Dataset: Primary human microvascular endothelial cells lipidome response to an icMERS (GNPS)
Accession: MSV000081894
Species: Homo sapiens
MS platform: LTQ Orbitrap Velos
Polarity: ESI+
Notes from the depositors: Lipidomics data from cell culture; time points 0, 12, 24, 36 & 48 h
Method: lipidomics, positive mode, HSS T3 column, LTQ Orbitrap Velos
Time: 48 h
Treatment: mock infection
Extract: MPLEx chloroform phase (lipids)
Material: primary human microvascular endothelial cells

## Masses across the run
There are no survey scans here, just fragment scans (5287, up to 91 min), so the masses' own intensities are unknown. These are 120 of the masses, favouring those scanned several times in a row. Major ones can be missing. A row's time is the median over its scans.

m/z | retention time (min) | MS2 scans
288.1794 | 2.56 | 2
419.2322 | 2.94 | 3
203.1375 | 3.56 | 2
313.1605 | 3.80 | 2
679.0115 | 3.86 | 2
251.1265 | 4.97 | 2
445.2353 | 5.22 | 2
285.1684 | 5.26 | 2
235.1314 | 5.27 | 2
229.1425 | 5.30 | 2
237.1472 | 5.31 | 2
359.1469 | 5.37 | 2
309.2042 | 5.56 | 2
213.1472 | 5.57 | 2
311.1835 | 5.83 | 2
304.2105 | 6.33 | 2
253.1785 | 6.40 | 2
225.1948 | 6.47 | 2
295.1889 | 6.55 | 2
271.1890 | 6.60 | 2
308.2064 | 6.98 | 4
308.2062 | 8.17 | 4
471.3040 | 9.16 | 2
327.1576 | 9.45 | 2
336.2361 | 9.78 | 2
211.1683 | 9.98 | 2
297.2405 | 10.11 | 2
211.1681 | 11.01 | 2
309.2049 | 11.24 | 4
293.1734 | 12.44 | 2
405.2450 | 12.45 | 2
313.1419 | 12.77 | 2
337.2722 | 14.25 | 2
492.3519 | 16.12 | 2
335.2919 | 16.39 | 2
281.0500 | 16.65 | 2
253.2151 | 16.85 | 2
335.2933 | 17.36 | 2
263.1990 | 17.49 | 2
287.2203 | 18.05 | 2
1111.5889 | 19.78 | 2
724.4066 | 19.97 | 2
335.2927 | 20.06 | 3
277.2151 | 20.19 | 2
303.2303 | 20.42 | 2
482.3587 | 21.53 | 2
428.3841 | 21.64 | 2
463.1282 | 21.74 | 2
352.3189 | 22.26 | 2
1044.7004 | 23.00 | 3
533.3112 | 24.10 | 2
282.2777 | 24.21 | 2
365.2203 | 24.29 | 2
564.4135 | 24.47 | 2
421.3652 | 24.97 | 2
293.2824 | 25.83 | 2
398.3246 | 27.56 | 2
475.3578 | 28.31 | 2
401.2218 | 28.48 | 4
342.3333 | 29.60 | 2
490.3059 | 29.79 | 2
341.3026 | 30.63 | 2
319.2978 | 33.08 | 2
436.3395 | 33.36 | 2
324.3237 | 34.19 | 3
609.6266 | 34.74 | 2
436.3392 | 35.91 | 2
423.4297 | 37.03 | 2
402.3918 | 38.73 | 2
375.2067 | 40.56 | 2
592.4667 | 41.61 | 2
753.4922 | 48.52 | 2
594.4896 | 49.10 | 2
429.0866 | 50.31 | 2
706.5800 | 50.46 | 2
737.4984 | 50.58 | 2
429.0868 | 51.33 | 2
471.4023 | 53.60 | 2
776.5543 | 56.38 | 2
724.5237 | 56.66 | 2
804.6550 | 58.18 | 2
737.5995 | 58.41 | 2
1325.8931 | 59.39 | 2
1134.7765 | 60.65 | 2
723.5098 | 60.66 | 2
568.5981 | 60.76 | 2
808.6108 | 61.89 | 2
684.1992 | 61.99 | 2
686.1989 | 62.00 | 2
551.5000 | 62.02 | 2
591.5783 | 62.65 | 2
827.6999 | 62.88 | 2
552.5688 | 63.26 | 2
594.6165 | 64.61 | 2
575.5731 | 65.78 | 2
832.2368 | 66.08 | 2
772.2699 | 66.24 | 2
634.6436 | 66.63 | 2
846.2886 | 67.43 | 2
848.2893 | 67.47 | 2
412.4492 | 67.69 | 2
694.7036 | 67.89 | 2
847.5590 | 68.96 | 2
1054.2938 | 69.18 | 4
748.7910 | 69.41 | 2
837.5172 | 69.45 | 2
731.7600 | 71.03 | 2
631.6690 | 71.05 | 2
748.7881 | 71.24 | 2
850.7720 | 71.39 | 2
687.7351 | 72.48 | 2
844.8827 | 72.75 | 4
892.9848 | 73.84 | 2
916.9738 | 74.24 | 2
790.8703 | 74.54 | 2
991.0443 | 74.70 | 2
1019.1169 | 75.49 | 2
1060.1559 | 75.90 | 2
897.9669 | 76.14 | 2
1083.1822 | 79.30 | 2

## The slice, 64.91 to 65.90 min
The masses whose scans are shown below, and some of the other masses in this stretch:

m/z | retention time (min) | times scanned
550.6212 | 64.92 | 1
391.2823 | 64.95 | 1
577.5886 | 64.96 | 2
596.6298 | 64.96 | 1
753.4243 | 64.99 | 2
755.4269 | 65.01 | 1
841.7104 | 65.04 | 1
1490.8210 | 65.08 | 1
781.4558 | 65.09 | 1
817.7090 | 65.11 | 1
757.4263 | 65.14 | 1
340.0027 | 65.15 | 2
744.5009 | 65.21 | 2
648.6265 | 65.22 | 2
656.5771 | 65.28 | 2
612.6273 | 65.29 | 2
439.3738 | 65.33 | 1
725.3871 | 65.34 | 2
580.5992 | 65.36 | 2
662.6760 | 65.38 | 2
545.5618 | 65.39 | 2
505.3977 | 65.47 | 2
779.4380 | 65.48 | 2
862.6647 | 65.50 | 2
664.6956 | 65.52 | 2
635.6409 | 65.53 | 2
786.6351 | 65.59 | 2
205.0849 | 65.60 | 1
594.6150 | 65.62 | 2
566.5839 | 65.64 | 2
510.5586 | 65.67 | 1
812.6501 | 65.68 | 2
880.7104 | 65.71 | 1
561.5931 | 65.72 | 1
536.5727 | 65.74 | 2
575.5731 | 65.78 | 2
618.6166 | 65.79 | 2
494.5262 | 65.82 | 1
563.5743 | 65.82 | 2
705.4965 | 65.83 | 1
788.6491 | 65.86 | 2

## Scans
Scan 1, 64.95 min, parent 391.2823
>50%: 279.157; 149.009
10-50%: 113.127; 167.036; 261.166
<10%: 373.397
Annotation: [M+H]+ of C24H38O4; a weak lead is Dioctyl Phthalate, CCCCCCCCOC(=O)c1ccccc1C(=O)OCCCCCCCC or something close to it. Some main peaks are unassigned, so the spectrum may be mixed.

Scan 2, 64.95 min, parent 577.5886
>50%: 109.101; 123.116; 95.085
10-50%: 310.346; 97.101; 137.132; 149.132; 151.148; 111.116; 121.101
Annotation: Likely formula C39H76O2 ([M+H]+, ion C39H77O2+).
Assigned peaks: m/z 95.085 C7H11+; m/z 97.101 C7H13+; m/z 109.101 C8H13+; m/z 111.116 C8H15+; m/z 121.101 C9H13+; m/z 123.116 C9H15+; m/z 137.132 C10H17+; m/z 149.132 C11H17+; m/z 151.148 C11H19+

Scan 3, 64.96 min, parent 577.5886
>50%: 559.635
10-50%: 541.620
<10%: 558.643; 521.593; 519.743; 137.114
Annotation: Ion formula probably C39H77O2+. This scan alone may not settle the call.

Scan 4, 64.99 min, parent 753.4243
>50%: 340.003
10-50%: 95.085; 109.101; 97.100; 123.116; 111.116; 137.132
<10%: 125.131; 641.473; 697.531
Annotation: By mass alone: 137.132 C10H17+, 125.131 C9H17+, 123.116 C9H15+, 111.116 C8H15+, 109.101 C8H13+, 97.100 C7H13+, 95.085 C7H11+.

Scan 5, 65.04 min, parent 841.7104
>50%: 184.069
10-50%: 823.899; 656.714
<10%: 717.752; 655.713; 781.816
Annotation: Ion formula probably C49H98N2O6P+.

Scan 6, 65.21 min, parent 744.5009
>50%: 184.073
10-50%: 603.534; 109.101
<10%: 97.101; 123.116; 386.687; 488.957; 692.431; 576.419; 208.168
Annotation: Candidate ion formulas, none certain: C43H70NO9+ 0.51. Top candidate: [M+H]+ of C43H69NO9. If C43H70NO9+: assigned product ions: 208.168 C13H22NO+, 123.116 C9H15+, 109.101 C8H13+, 97.101 C7H13+.

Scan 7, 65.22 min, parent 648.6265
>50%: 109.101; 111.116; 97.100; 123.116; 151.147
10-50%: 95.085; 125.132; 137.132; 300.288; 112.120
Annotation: Candidate ion formulas, none certain: C42H82NO3+ 0.83. Top candidate: [M+H]+ of C42H81NO3. If C42H82NO3+: assigned ions: 300.288 C18H38NO2+, 151.147 C11H19+, 137.132 C10H17+, 125.132 C9H17+, 123.116 C9H15+, 111.116 C8H15+, 109.101 C8H13+, 97.100 C7H13+, 95.085 C7H11+.

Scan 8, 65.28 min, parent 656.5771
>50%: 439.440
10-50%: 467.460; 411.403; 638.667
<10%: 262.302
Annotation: Ion formula probably C39H78NO6+. This scan alone may not settle the call.

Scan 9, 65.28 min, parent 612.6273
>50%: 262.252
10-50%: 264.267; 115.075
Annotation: Candidate ion formulas, none certain: C39H82NO3+ 0.65. Top candidate: [M+H]+ of C39H81NO3. If C39H82NO3+: peaks explained: 264.267 C18H34N+, 262.252 C18H32N+, 115.075 C6H11O2+.

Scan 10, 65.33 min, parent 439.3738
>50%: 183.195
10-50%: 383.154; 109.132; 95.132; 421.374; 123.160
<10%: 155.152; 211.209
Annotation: Ion formula probably C27H51O4+. This scan alone may not settle the call.

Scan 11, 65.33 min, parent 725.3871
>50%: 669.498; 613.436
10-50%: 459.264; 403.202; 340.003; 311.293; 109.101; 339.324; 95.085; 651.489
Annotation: By mass alone: 109.101 C8H13+, 95.085 C7H11+.

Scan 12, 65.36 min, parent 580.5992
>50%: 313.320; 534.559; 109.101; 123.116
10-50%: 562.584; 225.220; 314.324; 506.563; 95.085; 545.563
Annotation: Ion formula probably C38H78NO2+. This scan alone may not settle the call.
Assigned peaks: m/z 95.085 C7H11+; m/z 109.101 C8H13+; m/z 123.116 C9H15+; m/z 225.220 C15H29O+; m/z 506.563 C35H72N+ (C3H6O2 lost); m/z 534.559 C36H72NO+ (C2H6O lost); m/z 545.563 C38H73O+ (H2O + NH3 lost)

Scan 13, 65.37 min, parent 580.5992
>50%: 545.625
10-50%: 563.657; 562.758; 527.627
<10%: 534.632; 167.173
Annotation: Ion formula probably C38H78NO2+. This scan alone may not settle the call. Some main peaks are unassigned, so the spectrum may be mixed.

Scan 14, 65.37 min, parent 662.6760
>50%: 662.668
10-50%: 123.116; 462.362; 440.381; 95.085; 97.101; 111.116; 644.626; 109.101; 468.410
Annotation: By mass alone: 123.116 C9H15+, 111.116 C8H15+, 109.101 C8H13+, 97.101 C7H13+, 95.085 C7H11+.

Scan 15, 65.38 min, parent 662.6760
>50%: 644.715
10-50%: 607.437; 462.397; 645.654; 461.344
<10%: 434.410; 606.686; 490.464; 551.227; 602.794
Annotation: Ion formula probably C44H88NO2+.

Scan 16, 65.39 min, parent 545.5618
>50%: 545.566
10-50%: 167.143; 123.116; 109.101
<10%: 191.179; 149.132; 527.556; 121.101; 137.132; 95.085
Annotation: Candidate ion formulas, none certain: C38H73O+ 0.77. If C38H73O+: fragment formulas: 191.179 C14H23+, 167.143 C11H19O+, 149.132 C11H17+, 137.132 C10H17+, 123.116 C9H15+, 121.101 C9H13+, 109.101 C8H13+, 95.085 C7H11+.

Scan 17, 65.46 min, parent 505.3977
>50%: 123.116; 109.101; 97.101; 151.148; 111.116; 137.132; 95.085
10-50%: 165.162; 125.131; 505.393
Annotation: Candidate ion formulas, none certain: C30H53N2O4+ 0.86. Top candidate: [M+H]+ of C30H52N2O4. If C30H53N2O4+: fragments: 165.162 C12H21+, 151.148 C11H19+, 137.132 C10H17+, 125.131 C9H17+, 123.116 C9H15+, 111.116 C8H15+, 109.101 C8H13+, 97.101 C7H13+, 95.085 C7H11+.

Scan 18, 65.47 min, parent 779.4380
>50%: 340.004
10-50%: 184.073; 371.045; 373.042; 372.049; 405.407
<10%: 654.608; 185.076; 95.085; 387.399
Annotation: By mass alone: 95.085 C7H11+.

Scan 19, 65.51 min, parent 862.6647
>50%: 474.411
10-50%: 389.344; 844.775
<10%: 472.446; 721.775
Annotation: Ion formula C51H93NO7P+; adduct and structure open. This scan alone may not settle the call.

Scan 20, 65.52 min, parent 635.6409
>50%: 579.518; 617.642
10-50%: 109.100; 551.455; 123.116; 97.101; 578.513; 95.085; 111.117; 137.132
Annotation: Ion formula probably C41H83N2O2+. Another ion of the same compound would help confirm this.

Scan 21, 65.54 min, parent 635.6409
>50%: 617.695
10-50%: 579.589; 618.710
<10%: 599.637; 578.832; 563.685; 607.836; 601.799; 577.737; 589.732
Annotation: Likely inorganic or metal-containing ion.

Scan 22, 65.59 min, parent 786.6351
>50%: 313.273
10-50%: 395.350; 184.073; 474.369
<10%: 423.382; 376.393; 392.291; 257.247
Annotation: A weak lead: PE O-40:2, C45H88NO7P, [M+H]+.
Assigned peaks: m/z 184.073 C5H15NO4P+; m/z 257.247 C16H33O2+; m/z 313.273 C19H37O3+; m/z 376.393 C26H50N+; m/z 392.291 C20H43NO4P+; m/z 395.350 C25H47O3+; m/z 423.382 C27H51O3+; m/z 474.369 C26H53NO4P+

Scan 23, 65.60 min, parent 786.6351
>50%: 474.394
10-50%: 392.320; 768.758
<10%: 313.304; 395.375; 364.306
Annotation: Ion formula C45H89NO7P+; adduct and structure open. This scan alone may not settle the call.

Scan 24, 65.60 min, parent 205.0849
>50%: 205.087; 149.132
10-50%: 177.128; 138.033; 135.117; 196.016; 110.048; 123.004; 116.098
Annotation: Ion formula probably C12H13O3+. This scan alone may not settle the call.

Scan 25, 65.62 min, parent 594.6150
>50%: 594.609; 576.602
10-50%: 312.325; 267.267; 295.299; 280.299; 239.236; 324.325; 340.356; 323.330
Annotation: No annotation.

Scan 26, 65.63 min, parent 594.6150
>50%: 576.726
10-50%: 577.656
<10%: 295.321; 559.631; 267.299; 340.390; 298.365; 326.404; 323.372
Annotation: Ion formula C39H80NO2+; adduct and structure open. This scan alone may not settle the call.

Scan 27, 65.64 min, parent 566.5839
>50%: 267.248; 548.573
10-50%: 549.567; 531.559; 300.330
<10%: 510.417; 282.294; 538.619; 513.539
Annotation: Ion formula C37H76NO2+; adduct and structure open. This scan alone may not settle the call.

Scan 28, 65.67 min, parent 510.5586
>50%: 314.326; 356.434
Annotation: Ion formula C34H72NO+; adduct and structure open. This scan alone may not settle the call.

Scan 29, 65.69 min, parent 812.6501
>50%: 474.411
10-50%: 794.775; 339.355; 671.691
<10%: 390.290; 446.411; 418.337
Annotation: Ion formula C47H91NO7P+; adduct and structure open. This scan alone may not settle the call.

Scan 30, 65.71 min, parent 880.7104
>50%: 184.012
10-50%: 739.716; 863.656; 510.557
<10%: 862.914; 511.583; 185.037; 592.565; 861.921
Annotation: Ion formula probably C52H99NO7P+.
Assigned peaks: m/z 510.557 C34H72NO+; m/z 592.565 C38H74NO3+

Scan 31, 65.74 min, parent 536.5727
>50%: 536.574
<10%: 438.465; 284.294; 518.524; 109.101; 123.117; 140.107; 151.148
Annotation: Ion formula probably C36H74NO+. This scan alone may not settle the call.
Chance of each structure for C36H73NO [M+H]+: 36-aminohexatriacontan-3-one, CCC(=O)CCCCCCCCCCCCCCCCCCCCCCCCCCCCCCCCCN 0.22; 36-aminohexatriacontan-18-one, CCCCCCCCCCCCCCCCCC(=O)CCCCCCCCCCCCCCCCCCN 0.07; N-octadecyloctadecanamide, CCCCCCCCCCCCCCCCCCNC(=O)CCCCCCCCCCCCCCCCC 0.05; N-octadecan-3-yloctadecanamide, CCCCCCCCCCCCCCCCCC(=O)NC(CC)CCCCCCCCCCCCCCC 0.03; none of these 0.63
Assigned peaks: m/z 109.101 C8H13+; m/z 123.117 C9H15+; m/z 151.148 C11H19+; m/z 284.294 C18H38NO+; m/z 438.465 C29H60NO+ (C7H14 lost); m/z 536.574 C36H74NO+ precursor

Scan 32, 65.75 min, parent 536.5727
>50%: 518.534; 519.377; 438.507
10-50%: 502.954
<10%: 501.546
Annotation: Ion formula C36H74NO+; adduct and structure open. This scan alone may not settle the call.

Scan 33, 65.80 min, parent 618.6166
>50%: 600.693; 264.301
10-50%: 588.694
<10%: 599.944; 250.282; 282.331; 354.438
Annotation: Ion formula probably C41H80NO2+. This scan alone may not settle the call. Some main peaks are unassigned, so the spectrum may be mixed.

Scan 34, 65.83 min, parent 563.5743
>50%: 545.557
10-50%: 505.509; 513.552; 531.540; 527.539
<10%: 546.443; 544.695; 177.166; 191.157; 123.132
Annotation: Ion formula C38H75O2+; adduct and structure open. This scan alone may not settle the call.

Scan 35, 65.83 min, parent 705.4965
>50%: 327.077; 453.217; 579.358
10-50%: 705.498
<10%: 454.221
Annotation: Ion formula probably C45H70O4P+.
Chance of each structure for C45H69O4P [M+H]+: tris(2-nonylphenyl) phosphate, CCCCCCCCCc1ccccc1OP(=O)(Oc1ccccc1CCCCCCCCC)Oc1ccccc1CCCCCCCCC 0.09; tris[2-(7-methyloctyl)phenyl] phosphate, CC(C)CCCCCCc1ccccc1OP(=O)(Oc1ccccc1CCCCCCC(C)C)Oc1ccccc1CCCCCCC(C)C 0.07; tris(4-nonylphenyl) phosphate, CCCCCCCCCc1ccc(OP(=O)(Oc2ccc(CCCCCCCCC)cc2)Oc2ccc(CCCCCCCCC)cc2)cc1 0.07; CCCCCCC(C)(C)c1ccc(OP(=O)(Oc2ccc(C(C)(C)CCCCCC)cc2)Oc2ccc(C(C)(C)CCCCCC)cc2)cc1 (in silico) 0.04; none of these 0.73
Assigned peaks: m/z 327.077 C18H16O4P+; m/z 453.217 C27H34O4P+; m/z 579.358 C36H52O4P+; m/z 705.498 C45H70O4P+ precursor

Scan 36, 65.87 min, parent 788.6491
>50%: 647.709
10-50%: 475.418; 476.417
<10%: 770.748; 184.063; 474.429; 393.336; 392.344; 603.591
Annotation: Ion formula C45H91NO7P+; adduct and structure open. This scan alone may not settle the call. Some main peaks are unassigned, so the spectrum may be mixed.

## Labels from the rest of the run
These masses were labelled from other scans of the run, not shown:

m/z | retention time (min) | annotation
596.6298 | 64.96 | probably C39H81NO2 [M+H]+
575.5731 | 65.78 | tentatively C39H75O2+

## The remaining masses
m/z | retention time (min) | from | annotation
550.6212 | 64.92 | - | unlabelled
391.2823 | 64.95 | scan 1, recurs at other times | tentatively Dioctyl Phthalate or an isomer, C24H38O4 [M+H]+ (the spectrum may be mixed), usually a lab contaminant (perhaps background, or a peak's tail)
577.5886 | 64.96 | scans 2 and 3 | probably C39H76O2 [M+H]+
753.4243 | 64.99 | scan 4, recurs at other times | unlabelled (perhaps background, or a peak's tail)
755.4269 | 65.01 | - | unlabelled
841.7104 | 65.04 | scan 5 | tentatively C49H98N2O6P+
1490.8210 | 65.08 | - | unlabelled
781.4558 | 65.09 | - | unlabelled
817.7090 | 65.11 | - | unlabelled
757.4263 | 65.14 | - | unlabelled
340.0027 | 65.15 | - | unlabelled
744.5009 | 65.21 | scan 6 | unlabelled
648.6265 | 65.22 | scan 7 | unlabelled
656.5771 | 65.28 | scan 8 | tentatively C39H78NO6+
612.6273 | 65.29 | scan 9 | unlabelled
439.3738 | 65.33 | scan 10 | tentatively C27H51O4+
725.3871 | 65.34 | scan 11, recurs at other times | unlabelled (perhaps background, or a peak's tail)
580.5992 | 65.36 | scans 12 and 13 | tentatively C38H78NO2+
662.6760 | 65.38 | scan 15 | tentatively C44H88NO2+
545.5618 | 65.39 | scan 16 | unlabelled
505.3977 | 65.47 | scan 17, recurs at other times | unlabelled (perhaps background, or a peak's tail)
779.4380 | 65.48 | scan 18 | unlabelled
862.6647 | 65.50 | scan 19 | probably C51H93NO7P+
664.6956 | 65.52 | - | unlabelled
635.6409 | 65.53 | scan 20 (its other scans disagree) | tentatively C41H83N2O2+
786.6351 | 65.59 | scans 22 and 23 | tentatively PE O-40:2, C45H88NO7P [M+H]+
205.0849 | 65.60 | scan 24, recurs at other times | tentatively C12H13O3+ (perhaps background, or a peak's tail)
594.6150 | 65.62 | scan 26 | probably C39H80NO2+
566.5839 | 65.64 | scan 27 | probably C37H76NO2+
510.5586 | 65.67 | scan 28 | probably C34H72NO+
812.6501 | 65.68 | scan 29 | probably C47H91NO7P+
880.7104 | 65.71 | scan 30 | tentatively C52H99NO7P+
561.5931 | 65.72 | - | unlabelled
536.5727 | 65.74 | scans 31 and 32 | tentatively C36H74NO+
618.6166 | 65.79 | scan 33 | tentatively C41H80NO2+ (the spectrum may be mixed)
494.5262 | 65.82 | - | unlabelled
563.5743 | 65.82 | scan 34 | probably C38H75O2+
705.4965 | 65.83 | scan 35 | tentatively C45H70O4P+
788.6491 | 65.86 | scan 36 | probably C45H91NO7P+ (the spectrum may be mixed)